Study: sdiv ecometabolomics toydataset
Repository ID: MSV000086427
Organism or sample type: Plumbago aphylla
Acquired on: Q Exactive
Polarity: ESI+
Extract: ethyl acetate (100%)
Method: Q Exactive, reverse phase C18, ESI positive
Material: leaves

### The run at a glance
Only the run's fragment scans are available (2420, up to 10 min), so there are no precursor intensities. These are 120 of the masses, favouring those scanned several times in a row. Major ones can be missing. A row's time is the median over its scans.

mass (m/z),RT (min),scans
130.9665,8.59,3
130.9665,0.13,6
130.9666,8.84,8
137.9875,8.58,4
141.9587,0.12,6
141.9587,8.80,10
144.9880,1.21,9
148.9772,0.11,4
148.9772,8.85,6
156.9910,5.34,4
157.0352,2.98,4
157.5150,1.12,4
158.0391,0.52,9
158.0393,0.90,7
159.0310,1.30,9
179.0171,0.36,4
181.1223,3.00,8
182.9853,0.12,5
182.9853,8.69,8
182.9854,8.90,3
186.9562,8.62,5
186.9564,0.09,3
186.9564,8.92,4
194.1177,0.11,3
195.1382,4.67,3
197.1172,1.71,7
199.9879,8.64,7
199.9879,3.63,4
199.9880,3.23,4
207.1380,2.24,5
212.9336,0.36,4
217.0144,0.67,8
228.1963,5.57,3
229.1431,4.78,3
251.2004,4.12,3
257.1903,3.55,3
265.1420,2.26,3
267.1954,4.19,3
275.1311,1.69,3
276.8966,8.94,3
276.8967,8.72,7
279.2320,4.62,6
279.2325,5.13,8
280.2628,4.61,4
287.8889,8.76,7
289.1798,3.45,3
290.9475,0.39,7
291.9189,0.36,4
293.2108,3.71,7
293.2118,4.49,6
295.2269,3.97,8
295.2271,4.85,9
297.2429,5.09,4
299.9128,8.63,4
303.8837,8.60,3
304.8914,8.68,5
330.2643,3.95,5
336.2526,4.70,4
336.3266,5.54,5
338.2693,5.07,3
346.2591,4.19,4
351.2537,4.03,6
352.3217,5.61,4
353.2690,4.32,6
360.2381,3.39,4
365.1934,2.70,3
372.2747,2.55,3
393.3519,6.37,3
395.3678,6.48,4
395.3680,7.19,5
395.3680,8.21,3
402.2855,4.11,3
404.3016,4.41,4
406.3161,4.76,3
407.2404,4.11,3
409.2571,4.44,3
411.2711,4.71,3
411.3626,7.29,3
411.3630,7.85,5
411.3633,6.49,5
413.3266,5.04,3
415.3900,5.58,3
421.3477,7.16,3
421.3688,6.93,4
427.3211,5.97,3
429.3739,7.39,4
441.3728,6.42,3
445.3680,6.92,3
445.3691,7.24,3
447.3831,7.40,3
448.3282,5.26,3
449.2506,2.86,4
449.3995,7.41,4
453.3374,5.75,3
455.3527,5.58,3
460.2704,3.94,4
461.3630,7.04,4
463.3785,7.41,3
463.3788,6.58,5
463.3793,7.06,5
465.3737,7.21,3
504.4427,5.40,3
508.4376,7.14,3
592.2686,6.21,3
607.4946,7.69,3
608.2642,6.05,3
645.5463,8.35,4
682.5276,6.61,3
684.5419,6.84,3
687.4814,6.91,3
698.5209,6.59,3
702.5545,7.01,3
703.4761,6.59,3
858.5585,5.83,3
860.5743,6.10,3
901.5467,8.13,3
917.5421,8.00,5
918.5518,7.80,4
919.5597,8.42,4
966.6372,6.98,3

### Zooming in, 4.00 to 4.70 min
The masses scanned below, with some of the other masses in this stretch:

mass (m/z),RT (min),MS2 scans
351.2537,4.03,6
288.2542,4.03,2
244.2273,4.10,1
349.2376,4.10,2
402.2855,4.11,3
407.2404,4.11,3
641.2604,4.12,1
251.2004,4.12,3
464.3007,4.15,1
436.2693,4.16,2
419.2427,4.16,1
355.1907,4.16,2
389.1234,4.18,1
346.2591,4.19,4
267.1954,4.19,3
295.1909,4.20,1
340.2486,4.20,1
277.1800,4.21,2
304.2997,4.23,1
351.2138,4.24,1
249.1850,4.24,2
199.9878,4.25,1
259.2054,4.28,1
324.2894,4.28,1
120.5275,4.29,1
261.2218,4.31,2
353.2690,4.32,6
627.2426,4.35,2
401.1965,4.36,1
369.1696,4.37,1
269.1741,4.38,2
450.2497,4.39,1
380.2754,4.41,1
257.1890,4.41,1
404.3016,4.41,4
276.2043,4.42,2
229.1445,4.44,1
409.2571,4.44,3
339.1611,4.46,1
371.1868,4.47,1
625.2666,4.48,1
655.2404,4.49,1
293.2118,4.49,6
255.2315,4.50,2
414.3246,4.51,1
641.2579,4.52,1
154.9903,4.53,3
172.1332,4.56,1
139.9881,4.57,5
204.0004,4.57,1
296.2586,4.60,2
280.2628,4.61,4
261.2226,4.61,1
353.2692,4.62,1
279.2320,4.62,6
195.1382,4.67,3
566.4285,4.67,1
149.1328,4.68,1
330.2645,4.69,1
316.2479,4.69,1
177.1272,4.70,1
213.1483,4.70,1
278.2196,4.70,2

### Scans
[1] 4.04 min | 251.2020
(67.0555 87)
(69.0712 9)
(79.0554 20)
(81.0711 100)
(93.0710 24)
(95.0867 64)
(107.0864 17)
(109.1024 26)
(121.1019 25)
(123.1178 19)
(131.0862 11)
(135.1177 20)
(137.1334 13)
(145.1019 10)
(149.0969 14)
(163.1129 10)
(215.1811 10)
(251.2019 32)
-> The ion is C16H27O2+. Class: Fatty Acyls.

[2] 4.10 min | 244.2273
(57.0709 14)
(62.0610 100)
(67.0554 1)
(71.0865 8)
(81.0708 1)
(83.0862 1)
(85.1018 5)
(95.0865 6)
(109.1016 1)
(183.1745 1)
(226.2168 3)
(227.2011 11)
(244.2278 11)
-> Neutral formula C14H29NO2 ([M+H]+); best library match N-lauroylethanolamine, SMILES CCCCCCCCCCCC(=O)NCCO. Chain isomers are possible. Class: Organonitrogen compounds.

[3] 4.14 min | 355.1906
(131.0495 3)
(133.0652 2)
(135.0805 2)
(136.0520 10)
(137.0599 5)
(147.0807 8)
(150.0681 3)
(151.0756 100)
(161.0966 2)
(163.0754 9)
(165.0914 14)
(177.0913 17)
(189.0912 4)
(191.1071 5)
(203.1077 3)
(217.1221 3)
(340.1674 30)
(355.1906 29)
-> Fragment formulas: 177.0913 C11H13O2+, 151.0756 C9H11O2+. The ion is C22H27O4+.

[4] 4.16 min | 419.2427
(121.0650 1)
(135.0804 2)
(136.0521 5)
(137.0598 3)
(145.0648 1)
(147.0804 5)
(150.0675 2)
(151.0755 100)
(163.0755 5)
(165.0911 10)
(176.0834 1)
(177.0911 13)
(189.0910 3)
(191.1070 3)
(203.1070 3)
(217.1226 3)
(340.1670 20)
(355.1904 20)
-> Assigned ions: 355.1904 C22H27O4+, 177.0911 C11H13O2+, 165.0911 C10H13O2+, 151.0755 C9H11O2+. Neutral formula C24H34O6 ([M+H]+); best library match 4-[(2R,3R)-3-[(3,4-dimethoxyphenyl)methyl]-4-methoxy-2-(methoxymethyl)butyl]-1,2-dimethoxybenzene, SMILES COCC(Cc1ccc(OC)c(OC)c1)C(COC)Cc1ccc(OC)c(OC)c1. Belongs to Lignans, neolignans and related compounds > Dibenzylbutane lignans.

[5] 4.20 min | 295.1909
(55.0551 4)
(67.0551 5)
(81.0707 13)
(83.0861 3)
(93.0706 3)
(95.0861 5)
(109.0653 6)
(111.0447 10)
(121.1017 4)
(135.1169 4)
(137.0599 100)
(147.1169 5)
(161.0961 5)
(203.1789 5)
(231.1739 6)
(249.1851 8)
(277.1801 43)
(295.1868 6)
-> Fragments: 277.1801 C17H25O3+, 137.0599 C8H9O2+. The ion is C17H27O4+.

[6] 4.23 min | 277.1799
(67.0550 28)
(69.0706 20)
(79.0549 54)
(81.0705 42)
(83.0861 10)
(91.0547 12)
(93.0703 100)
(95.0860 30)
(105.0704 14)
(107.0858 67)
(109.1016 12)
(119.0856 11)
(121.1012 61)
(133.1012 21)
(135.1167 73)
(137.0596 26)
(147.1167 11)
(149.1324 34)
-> Ion formula probably C17H25O3+.

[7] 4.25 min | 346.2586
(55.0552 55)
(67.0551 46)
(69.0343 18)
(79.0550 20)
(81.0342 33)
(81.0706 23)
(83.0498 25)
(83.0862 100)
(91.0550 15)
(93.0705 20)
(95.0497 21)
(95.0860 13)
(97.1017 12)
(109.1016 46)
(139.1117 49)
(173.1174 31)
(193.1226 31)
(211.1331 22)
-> Ion C18H36NO5+, likely [M+NH4]+ of C18H32O5; structure open.

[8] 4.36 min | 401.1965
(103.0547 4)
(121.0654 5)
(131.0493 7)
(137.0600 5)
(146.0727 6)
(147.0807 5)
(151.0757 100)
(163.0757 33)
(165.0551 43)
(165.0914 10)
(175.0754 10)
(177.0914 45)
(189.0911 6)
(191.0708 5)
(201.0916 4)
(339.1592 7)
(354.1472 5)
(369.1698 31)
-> Peaks explained: 177.0914 C11H13O2+, 165.0551 C9H9O3+, 151.0757 C9H11O2+. The ion is C23H29O6+. Class: Dibenzylbutane lignans.

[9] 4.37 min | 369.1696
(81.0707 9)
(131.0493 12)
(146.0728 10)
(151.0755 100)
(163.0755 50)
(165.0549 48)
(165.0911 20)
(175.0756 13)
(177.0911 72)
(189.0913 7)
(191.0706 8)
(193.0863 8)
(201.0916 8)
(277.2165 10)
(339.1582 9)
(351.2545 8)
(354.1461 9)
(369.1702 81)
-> The ion is C22H25O5+.

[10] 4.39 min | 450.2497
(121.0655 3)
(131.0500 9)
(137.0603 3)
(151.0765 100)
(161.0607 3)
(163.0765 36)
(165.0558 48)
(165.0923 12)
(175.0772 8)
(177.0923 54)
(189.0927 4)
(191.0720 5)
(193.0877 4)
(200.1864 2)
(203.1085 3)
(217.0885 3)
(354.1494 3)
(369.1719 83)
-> [M+NH4]+, C24H32O7, COCC(Cc1ccc(OC)c(OC)c1)C(COC)Cc1cc(OC)c2c(c1)OCO2, 6-[3-[(3,4-dimethoxyphenyl)methyl]-4-methoxy-2-(methoxymethyl)butyl]-4-methoxy-1,3-benzodioxole [level 2]. Belongs to Lignans, neolignans and related compounds / Dibenzylbutane lignans.

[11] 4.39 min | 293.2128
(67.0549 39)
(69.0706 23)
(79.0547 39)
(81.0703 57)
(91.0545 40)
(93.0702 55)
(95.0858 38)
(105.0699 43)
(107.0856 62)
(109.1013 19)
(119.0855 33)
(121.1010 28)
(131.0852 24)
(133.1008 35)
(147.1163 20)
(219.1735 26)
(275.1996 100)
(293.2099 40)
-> The ion is C18H29O3+. Class: Fatty Acyls.

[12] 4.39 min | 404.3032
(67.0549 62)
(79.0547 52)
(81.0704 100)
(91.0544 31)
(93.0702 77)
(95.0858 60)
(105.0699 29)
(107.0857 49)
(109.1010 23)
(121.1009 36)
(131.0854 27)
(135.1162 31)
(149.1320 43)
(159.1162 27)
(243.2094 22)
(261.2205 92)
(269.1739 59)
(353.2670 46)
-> Ion C21H42NO6+, likely [M+NH4]+ of C21H38O6; structure open. A better scan would help confirm this.

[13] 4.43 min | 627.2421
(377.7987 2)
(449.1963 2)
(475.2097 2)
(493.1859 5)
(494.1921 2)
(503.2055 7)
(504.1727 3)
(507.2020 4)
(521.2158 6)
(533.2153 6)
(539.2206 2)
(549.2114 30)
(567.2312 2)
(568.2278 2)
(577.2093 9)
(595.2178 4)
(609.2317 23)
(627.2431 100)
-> Losses from the precursor: H2O to 609.2317, CH4O to 595.2178. Ion C34H35N4O8+, likely [M+H]+ of C34H34N4O8; structure open. Class: Tetrapyrroles and derivatives.

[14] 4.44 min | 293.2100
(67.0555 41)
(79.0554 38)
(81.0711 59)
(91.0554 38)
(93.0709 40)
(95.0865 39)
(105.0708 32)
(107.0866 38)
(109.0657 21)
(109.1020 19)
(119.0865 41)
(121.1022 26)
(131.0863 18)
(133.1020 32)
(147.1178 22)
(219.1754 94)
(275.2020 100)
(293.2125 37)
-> Peaks explained: 275.2020 C18H27O2+, 219.1754 C15H23O+. The ion is C18H29O3+.

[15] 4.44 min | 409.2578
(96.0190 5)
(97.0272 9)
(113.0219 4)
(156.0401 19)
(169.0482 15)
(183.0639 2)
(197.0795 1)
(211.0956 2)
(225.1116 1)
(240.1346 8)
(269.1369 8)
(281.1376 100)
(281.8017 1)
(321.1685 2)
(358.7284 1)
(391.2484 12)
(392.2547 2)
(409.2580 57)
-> Elutes with scan 12, and together they fit one molecule, C21H38O6, as [M+NH4]+ there and [M+Na]+ here. That would make the ion C21H38NaO6+.

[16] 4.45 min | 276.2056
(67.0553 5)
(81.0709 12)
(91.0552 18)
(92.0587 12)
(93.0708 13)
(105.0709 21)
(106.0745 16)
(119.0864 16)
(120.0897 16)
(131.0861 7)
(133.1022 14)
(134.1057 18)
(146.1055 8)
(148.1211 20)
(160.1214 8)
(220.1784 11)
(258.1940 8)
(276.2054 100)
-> Ion formula probably C18H27O2+. What was isolated is the M+1 isotope of that ion.

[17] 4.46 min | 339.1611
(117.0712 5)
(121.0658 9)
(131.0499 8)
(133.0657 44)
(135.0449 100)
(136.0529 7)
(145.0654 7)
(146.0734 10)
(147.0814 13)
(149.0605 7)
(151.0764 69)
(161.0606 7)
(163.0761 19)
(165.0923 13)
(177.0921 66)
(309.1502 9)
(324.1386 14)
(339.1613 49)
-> The ion is C21H23O4+.

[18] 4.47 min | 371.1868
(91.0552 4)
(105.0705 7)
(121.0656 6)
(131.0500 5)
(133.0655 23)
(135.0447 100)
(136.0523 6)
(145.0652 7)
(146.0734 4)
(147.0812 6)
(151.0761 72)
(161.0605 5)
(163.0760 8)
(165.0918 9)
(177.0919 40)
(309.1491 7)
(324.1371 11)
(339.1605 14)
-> The ion is C22H27O5+.

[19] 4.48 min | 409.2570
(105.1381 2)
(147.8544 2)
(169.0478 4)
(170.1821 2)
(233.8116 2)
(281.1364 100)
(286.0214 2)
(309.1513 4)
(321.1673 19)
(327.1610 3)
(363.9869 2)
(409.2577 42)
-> Elutes with scan 12, and together they fit one molecule, C21H38O6, as [M+NH4]+ there and [M+Na]+ here. That would make the ion C21H38NaO6+.

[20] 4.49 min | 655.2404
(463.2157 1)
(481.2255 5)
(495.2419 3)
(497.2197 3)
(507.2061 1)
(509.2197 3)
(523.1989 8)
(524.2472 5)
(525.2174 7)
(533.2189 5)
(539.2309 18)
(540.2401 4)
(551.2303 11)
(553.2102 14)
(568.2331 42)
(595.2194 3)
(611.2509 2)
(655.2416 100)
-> Losses from the precursor: C5H8O4 to 523.1989. Candidate ion formulas, none certain: C34H39O13+, score 0.42.

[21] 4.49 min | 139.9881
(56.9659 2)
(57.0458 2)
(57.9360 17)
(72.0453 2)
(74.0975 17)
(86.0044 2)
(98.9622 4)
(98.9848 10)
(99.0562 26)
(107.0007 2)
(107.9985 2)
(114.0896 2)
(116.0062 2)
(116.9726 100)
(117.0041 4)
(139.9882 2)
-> Likely inorganic or metal-containing ion. A better scan would help confirm this.

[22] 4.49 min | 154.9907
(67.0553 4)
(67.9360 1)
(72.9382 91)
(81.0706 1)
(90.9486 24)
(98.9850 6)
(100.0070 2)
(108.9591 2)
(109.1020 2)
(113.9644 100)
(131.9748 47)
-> Likely inorganic or metal-containing ion.

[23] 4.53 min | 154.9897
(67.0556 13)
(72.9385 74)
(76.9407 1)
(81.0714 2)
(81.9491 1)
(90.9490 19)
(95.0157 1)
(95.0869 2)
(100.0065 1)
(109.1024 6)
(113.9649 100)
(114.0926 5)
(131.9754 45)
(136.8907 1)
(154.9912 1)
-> Likely inorganic or metal-containing ion.

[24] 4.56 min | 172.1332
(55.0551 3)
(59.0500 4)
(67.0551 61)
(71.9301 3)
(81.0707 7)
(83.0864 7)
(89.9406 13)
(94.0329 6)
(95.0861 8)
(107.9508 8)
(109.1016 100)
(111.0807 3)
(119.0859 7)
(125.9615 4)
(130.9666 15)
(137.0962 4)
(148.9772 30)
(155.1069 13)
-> Losses from the precursor: NH3 to 155.1069. Ion C9H18NO2+, likely [M+NH4]+ of C9H14O2; structure open.

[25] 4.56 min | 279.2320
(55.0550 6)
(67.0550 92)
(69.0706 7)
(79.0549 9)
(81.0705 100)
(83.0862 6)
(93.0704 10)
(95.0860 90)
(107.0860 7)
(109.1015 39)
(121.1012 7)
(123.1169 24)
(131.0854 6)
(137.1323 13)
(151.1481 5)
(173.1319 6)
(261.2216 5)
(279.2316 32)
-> The ion is C18H31O2+. Class: Fatty Acyls.

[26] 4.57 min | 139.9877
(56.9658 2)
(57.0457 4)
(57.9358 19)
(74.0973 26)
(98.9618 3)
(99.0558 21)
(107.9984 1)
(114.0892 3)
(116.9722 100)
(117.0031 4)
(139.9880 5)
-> Likely inorganic or metal-containing ion. A better scan would help confirm this.

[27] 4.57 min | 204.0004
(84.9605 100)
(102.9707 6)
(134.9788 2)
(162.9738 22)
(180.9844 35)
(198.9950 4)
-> Likely inorganic or metal-containing ion.

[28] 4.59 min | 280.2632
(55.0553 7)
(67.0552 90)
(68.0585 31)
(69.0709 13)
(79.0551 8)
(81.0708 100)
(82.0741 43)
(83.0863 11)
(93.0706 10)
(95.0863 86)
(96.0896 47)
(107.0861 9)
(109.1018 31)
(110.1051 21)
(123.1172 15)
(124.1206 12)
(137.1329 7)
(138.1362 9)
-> The ion is C18H34NO+. Class: Fatty Acyls. A better scan would help confirm this.

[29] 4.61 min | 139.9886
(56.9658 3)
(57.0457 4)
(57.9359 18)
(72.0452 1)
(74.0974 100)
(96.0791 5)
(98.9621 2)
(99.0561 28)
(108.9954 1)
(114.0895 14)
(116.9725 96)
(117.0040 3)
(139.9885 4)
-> Likely inorganic or metal-containing ion. A better scan would help confirm this.

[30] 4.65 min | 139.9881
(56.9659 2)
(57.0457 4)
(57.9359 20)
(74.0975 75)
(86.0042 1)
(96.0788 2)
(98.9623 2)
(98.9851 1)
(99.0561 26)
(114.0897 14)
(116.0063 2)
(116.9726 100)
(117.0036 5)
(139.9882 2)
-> Likely inorganic or metal-containing ion. A better scan would help confirm this.

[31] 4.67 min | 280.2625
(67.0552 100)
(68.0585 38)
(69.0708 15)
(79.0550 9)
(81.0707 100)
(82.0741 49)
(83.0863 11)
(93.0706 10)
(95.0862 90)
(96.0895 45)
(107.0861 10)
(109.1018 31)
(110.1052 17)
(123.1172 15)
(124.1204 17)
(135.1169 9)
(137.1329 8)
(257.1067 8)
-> Fragments: 81.0707 C6H9+, 67.0552 C5H7+. Ion formula probably C18H34NO+.

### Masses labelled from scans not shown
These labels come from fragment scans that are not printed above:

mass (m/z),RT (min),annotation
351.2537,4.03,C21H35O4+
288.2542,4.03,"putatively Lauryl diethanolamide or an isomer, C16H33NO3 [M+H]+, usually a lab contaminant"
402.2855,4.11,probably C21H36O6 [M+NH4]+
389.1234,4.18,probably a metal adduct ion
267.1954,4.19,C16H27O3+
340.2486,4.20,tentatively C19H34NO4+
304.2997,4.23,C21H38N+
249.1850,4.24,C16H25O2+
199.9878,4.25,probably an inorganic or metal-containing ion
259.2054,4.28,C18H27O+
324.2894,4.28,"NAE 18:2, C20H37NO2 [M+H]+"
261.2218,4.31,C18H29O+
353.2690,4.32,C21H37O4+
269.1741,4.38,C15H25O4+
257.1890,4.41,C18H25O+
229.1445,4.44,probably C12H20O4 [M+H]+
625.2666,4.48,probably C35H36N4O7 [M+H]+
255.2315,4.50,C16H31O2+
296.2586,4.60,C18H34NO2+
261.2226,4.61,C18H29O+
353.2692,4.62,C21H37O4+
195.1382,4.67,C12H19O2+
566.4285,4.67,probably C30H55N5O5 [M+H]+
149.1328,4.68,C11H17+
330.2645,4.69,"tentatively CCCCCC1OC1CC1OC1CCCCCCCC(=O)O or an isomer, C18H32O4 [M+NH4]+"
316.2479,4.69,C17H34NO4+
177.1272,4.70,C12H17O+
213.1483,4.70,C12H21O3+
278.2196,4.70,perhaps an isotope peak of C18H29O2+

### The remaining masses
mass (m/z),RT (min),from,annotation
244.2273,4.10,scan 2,"putatively N-lauroylethanolamine or an isomer, C14H29NO2 [M+H]+"
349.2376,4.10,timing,probably [M+H-2H2O]+ of the molecule that gives 402.2855 (C21H36O6)
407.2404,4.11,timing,probably [M+Na]+ of the molecule that gives 402.2855 (C21H36O6)
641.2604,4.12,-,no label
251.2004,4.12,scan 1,C16H27O2+
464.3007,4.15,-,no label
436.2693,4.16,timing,probably [M+NH4]+ of the molecule that gives 419.2427 (C24H34O6)
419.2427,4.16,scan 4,"putatively 4-[(2R,3R)-3-[(3,4-dimethoxyphenyl)methyl]-4-methoxy-2-(methoxymethyl)butyl]-1,2-dimethoxybenzene, C24H34O6 [M+H]+"
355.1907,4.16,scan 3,C22H27O4+
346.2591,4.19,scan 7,probably C18H32O5 [M+NH4]+
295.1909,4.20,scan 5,C17H27O4+
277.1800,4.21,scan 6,tentatively C17H25O3+
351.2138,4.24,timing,probably [M+Na]+ of the molecule that gives 346.2591 (C18H32O5)
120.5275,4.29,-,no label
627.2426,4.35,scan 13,probably C34H34N4O8 [M+H]+
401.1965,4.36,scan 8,C23H29O6+
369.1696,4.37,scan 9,C22H25O5+
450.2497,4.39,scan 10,"putatively 6-[3-[(3,4-dimethoxyphenyl)methyl]-4-methoxy-2-(methoxymethyl)butyl]-4-methoxy-1,3-benzodioxole, C24H32O7 [M+NH4]+"
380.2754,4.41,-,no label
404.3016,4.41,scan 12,probably C21H38O6 [M+NH4]+
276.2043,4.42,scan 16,perhaps an isotope peak of C18H27O2+
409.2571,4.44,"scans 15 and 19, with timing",probably [M+Na]+ of the molecule that gives 404.3016 (C21H38O6)
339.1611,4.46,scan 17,C21H23O4+
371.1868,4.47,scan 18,C22H27O5+
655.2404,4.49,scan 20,no label
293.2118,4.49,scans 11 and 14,C18H29O3+
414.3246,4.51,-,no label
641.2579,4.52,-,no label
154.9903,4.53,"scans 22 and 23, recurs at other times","probably an inorganic or metal-containing ion (perhaps background, or a peak's tail)"
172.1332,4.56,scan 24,probably C9H14O2 [M+NH4]+
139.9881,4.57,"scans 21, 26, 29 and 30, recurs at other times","probably an inorganic or metal-containing ion (perhaps background, or a peak's tail)"
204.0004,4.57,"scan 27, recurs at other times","probably an inorganic or metal-containing ion (perhaps background, or a peak's tail)"
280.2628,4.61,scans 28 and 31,probably C18H34NO+
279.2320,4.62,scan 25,C18H31O2+

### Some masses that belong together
- At 4.11 min, 3 masses probably come from one molecule, C21H36O6: 402.2855 [M+NH4]+, 407.2404 [M+Na]+ and 349.2376 [M+H-2H2O]+.
- At 4.16 min, 2 masses probably come from one molecule, putatively 4-[(2R,3R)-3-[(3,4-dimethoxyphenyl)methyl]-4-methoxy-2-(methoxymethyl)butyl]-1,2-dimethoxybenzene (C24H34O6): 419.2427 [M+H]+ and 436.2693 [M+NH4]+.
- At 4.19 min, 2 masses probably come from one molecule, C18H32O5: 346.2591 [M+NH4]+ and 351.2138 [M+Na]+.
- At 4.41 min, 2 masses probably come from one molecule, C21H38O6: 404.3016 [M+NH4]+ and 409.2571 [M+Na]+.